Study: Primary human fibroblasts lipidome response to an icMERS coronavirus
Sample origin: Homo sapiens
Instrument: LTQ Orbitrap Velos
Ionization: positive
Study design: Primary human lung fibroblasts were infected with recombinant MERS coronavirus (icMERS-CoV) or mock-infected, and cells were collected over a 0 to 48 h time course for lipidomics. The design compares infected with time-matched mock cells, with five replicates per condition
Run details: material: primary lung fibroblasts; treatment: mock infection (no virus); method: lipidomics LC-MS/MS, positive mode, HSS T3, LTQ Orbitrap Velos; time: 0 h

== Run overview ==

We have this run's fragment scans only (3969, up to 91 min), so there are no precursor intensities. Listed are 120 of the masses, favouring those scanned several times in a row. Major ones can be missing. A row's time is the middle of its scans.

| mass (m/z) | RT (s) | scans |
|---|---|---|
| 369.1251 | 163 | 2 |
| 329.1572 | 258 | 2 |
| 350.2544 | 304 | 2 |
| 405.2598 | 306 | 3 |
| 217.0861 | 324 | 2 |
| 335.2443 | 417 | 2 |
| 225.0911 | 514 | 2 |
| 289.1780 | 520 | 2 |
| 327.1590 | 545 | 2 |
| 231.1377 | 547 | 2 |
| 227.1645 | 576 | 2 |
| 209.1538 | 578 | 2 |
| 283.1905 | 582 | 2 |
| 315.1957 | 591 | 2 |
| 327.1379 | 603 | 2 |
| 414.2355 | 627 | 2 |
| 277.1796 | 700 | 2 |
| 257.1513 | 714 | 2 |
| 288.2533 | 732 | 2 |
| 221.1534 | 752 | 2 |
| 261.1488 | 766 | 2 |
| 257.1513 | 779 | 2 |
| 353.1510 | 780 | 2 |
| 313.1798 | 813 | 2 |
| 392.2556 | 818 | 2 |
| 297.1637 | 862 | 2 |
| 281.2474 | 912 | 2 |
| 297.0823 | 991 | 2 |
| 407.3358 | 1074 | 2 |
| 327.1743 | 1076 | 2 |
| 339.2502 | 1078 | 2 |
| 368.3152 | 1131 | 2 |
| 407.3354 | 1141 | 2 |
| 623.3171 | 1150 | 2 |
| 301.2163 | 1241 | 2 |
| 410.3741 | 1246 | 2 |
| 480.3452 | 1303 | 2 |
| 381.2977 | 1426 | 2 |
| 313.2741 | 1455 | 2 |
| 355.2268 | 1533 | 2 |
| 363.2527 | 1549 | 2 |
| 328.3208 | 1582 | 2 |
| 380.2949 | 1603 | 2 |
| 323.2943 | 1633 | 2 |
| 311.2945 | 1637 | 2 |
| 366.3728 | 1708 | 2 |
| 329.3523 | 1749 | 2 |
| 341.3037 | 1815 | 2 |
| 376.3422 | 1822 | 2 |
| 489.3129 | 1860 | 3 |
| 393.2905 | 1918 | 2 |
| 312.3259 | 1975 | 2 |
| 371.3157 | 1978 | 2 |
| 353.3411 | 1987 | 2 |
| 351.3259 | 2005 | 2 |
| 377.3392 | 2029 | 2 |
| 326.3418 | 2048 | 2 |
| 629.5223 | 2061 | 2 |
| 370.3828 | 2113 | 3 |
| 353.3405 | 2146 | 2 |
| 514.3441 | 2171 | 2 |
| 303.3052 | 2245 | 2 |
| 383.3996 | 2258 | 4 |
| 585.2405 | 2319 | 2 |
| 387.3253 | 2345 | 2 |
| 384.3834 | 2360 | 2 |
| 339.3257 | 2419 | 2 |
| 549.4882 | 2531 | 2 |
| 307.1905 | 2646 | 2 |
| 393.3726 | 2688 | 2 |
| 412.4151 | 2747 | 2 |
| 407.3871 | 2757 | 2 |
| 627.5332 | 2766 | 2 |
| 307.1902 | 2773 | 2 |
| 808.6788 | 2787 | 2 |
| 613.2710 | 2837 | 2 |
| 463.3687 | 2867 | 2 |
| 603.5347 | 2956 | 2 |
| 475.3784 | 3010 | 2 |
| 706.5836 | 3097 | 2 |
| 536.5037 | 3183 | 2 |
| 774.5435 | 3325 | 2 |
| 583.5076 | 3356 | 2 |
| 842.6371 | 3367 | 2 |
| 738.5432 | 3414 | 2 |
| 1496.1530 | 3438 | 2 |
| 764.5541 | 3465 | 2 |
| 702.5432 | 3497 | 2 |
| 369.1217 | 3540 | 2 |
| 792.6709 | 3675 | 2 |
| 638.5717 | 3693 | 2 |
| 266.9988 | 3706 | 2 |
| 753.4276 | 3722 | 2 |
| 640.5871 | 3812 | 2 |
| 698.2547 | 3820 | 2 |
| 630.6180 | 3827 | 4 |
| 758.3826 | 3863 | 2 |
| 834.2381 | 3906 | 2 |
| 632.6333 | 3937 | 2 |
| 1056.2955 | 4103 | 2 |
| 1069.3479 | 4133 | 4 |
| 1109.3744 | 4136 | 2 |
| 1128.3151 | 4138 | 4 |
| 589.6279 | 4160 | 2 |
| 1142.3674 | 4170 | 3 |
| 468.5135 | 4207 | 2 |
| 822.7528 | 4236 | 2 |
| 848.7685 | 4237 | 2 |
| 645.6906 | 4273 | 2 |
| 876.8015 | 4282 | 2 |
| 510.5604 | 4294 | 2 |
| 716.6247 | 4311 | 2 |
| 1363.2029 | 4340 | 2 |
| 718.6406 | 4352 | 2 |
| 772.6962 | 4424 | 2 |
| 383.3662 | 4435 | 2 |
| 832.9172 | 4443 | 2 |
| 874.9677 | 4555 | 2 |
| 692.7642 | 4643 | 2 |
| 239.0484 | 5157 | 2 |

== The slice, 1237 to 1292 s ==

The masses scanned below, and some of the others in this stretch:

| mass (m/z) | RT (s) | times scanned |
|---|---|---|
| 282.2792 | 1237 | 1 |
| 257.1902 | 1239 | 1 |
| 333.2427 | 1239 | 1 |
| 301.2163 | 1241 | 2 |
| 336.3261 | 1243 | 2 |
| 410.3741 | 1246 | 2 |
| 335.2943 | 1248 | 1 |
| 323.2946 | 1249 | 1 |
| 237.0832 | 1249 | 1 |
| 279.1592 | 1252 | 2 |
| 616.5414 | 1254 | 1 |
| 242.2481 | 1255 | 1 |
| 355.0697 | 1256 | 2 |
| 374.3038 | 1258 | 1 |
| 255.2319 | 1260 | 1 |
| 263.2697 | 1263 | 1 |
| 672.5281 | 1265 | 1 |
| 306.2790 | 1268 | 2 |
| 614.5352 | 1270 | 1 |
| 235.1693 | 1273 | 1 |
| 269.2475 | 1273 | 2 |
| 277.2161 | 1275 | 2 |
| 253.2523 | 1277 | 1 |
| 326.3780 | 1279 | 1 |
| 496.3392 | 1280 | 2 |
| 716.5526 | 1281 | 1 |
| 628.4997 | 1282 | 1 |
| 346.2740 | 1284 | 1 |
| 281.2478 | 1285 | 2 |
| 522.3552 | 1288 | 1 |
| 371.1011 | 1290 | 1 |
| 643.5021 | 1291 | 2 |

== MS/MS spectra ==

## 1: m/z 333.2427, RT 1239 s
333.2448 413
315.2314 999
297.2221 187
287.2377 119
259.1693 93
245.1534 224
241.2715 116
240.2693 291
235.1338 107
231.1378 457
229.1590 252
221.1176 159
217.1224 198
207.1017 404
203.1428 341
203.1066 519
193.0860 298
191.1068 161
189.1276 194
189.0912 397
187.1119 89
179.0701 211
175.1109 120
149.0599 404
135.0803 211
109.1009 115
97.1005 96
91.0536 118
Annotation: The ion is C21H33O3+. Estimated probability 0.99.
Peaks: 333.2448 = C21H33O3+ (precursor) | 315.2314 = C21H31O2+ (loss of H2O) | 297.2221 = C21H29O+ (loss of 2 H2O) | 287.2377 = C20H31O+ (loss of CH2O2) | 259.1693 = C17H23O2+ (loss of C4H10O) | 245.1534 = C16H21O2+ (loss of C5H12O) | 231.1378 = C15H19O2+ | 229.1590 = C16H21O+ | 221.1176 = C13H17O3+ | 217.1224 = C14H17O2+ | 207.1017 = C12H15O3+ | 203.1428 = C14H19O+ | 203.1066 = C13H15O2+ | 193.0860 = C11H13O3+ | 191.1068 = C12H15O2+ | 189.1276 = C13H17O+ | 189.0912 = C12H13O2+ | 187.1119 = C13H15O+ | 179.0701 = C10H11O3+ | 175.1109 = C12H15O+ | 149.0599 = C9H9O2+ | 135.0803 = C9H11O+ | 109.1009 = C8H13+ | 97.1005 = C7H13+ | 91.0536 = C7H7+

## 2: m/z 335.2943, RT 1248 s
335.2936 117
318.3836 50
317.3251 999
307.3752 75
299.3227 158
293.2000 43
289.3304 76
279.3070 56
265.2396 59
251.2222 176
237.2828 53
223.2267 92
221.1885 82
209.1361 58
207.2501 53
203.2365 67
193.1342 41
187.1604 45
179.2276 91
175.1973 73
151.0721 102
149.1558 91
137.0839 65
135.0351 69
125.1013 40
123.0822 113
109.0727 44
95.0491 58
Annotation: The ion is C22H39O2+. A better scan would help confirm this. Much of the strong signal is not assigned to this ion.

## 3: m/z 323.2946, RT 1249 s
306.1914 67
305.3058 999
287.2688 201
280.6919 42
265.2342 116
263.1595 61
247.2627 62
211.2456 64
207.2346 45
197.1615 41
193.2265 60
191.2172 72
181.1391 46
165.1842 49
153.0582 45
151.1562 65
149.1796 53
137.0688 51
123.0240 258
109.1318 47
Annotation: The ion is C21H39O2+. A better scan would help confirm this. Much of the strong signal is not assigned to this ion.

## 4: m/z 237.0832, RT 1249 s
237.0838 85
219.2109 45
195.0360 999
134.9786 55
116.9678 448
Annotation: Likely inorganic or metal-containing ion. Estimated probability 0.93.

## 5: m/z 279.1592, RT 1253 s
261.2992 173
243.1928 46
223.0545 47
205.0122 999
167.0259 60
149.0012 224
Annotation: The ion is C16H23O4+. A better scan would help confirm this. Much of the strong signal is not assigned to this ion.

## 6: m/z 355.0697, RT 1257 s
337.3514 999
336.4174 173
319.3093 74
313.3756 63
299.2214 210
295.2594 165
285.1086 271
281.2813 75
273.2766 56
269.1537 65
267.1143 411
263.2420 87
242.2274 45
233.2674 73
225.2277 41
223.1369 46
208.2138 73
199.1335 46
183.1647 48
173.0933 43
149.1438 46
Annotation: Likely siloxane background ion. A better scan would help confirm this. Estimated probability 0.93.

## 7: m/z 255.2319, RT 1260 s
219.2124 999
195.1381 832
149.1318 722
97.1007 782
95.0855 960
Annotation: Likely formula C16H30O2 ([M+H]+, ion C16H31O2+).

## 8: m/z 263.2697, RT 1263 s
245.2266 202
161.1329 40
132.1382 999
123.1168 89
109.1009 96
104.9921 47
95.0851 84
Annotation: Tentative composition C14H35N2O2+. Estimated probability 0.74.
Peaks: 132.1382 = C7H18NO+ | 123.1168 = C9H15+ | 109.1009 = C8H13+ | 95.0851 = C7H11+

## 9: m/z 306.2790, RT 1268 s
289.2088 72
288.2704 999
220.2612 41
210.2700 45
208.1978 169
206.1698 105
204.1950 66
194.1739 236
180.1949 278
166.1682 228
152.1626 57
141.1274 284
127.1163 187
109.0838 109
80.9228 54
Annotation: Tentative composition C20H36NO+. Much of the strong signal is not assigned to this ion.

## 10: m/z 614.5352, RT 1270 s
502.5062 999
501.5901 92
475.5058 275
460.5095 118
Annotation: Tentative composition C36H72NO6+. A better scan would help confirm this.

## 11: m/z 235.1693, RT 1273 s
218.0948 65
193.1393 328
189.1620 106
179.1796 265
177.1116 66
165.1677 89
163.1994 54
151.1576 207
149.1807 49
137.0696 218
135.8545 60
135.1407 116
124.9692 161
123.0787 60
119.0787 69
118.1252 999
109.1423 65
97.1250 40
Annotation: Tentative composition C15H23O2+. Much of the strong signal is not assigned to this ion.

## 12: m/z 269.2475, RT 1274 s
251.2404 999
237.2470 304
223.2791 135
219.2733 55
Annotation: Tentative composition C17H33O2+.

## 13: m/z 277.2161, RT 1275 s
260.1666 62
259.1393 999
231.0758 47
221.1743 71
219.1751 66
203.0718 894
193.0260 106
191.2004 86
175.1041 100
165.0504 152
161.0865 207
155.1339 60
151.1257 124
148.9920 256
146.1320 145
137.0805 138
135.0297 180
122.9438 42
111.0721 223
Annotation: The ion is C18H29O2+. A better scan would help confirm this. Much of the strong signal is not assigned to this ion.

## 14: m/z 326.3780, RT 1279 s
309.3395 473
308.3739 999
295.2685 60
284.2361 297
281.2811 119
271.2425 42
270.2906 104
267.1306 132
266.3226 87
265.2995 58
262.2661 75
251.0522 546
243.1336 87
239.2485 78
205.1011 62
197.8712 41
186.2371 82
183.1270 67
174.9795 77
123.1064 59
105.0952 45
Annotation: Tentative composition C22H48N+. Much of the strong signal is not assigned to this ion.

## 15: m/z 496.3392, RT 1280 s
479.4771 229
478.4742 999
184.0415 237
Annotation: The ion is C24H51NO7P+. A better scan would help confirm this. Much of the strong signal is not assigned to this ion.

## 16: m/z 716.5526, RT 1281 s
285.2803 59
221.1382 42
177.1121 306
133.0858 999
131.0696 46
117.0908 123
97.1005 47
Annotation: Tentatively CCCCCCCCCCCCCCOCCOCCOCCOCCOCCOCCOCCOCCOCCOCCOCCO or a related isomer (C36H74O12, [M+NH4]+). Estimated probability 0.51. Class: Organooxygen compounds.
Peaks: 221.1382 = C10H21O5+ | 177.1121 = C8H17O4+ | 133.0858 = C6H13O3+ | 131.0696 = C6H11O3+ | 117.0908 = C6H13O2+ | 97.1005 = C7H13+

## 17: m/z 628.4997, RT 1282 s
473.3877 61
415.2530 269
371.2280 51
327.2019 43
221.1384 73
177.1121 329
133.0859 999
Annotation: Tentatively CCCCCCCCCCCCCCOCCOCCOCCOCCOCCOCCOCCOCCOCCO or a related isomer (C32H66O10, [M+NH4]+). Estimated probability 0.51. Class: Organooxygen compounds.
Ranked candidates for C32H66O10 [M+NH4]+: CCCCCCCCCCCCCCOCCOCCOCCOCCOCCOCCOCCOCCOCCO 42% | not listed 58%
Peaks: 415.2530 = C18H39O10+ | 371.2280 = C16H35O9+ | 327.2019 = C14H31O8+ | 221.1384 = C10H21O5+ | 177.1121 = C8H17O4+ | 133.0859 = C6H13O3+

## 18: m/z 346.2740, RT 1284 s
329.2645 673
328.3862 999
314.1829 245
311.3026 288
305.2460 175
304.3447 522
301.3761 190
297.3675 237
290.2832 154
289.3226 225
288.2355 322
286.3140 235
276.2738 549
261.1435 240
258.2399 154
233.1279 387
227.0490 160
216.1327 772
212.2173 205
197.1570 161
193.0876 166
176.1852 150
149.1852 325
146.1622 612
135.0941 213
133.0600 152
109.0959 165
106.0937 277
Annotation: Tentative composition C22H36NO2+. Much of the strong signal is not assigned to this ion.

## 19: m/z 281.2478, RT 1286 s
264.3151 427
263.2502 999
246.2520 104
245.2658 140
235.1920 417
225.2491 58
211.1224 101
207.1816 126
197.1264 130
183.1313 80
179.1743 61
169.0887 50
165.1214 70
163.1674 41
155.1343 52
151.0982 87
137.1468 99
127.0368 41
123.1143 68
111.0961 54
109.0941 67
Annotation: The ion is C18H33O2+. A better scan would help confirm this. Much of the strong signal is not assigned to this ion.

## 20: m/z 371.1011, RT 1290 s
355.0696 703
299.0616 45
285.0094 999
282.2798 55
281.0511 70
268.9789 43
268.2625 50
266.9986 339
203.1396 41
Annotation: Likely siloxane background ion. A better scan would help confirm this. Estimated probability 0.93.

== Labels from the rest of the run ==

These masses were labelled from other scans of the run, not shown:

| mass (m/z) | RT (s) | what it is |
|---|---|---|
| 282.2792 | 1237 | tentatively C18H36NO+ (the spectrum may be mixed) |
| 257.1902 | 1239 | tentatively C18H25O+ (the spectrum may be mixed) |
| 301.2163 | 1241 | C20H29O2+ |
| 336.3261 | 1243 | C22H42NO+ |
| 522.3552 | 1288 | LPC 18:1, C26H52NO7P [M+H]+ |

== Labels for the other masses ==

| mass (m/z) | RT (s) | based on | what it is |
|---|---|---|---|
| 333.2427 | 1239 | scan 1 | C21H33O3+ |
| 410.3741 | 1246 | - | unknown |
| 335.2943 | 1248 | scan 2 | probably C22H39O2+ (the spectrum may be mixed) |
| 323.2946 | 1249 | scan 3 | probably C21H39O2+ (the spectrum may be mixed) |
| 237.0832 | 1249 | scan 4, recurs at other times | probably an inorganic or metal-containing ion (perhaps background, or a peak's tail) |
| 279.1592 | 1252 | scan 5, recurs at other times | probably C16H23O4+ (the spectrum may be mixed) (perhaps background, or a peak's tail) |
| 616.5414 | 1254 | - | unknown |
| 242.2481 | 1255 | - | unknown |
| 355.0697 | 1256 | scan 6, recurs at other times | probably a siloxane background ion (perhaps background, or a peak's tail) |
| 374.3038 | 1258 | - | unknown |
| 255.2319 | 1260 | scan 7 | probably C16H30O2 [M+H]+ |
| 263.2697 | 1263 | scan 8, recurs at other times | tentatively C14H35N2O2+ (perhaps background, or a peak's tail) |
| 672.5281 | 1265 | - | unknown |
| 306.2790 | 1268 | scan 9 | tentatively C20H36NO+ (the spectrum may be mixed) |
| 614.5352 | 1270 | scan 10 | tentatively C36H72NO6+ |
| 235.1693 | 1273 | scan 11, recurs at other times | tentatively C15H23O2+ (the spectrum may be mixed) (perhaps background, or a peak's tail) |
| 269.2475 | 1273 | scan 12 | tentatively C17H33O2+ |
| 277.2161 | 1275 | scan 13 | probably C18H29O2+ (the spectrum may be mixed) |
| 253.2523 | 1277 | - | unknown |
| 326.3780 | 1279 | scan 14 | tentatively C22H48N+ (the spectrum may be mixed) |
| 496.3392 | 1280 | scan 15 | probably C24H51NO7P+ (the spectrum may be mixed) |
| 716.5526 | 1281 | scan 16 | tentatively CCCCCCCCCCCCCCOCCOCCOCCOCCOCCOCCOCCOCCOCCOCCOCCO or an isomer, C36H74O12 [M+NH4]+, usually a lab contaminant |
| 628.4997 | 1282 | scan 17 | tentatively CCCCCCCCCCCCCCOCCOCCOCCOCCOCCOCCOCCOCCOCCO or an isomer, C32H66O10 [M+NH4]+, usually a lab contaminant |
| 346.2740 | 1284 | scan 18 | tentatively C22H36NO2+ (the spectrum may be mixed) |
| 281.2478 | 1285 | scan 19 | probably C18H33O2+ (the spectrum may be mixed) |
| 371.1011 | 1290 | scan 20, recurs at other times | probably a siloxane background ion (perhaps background, or a peak's tail) |
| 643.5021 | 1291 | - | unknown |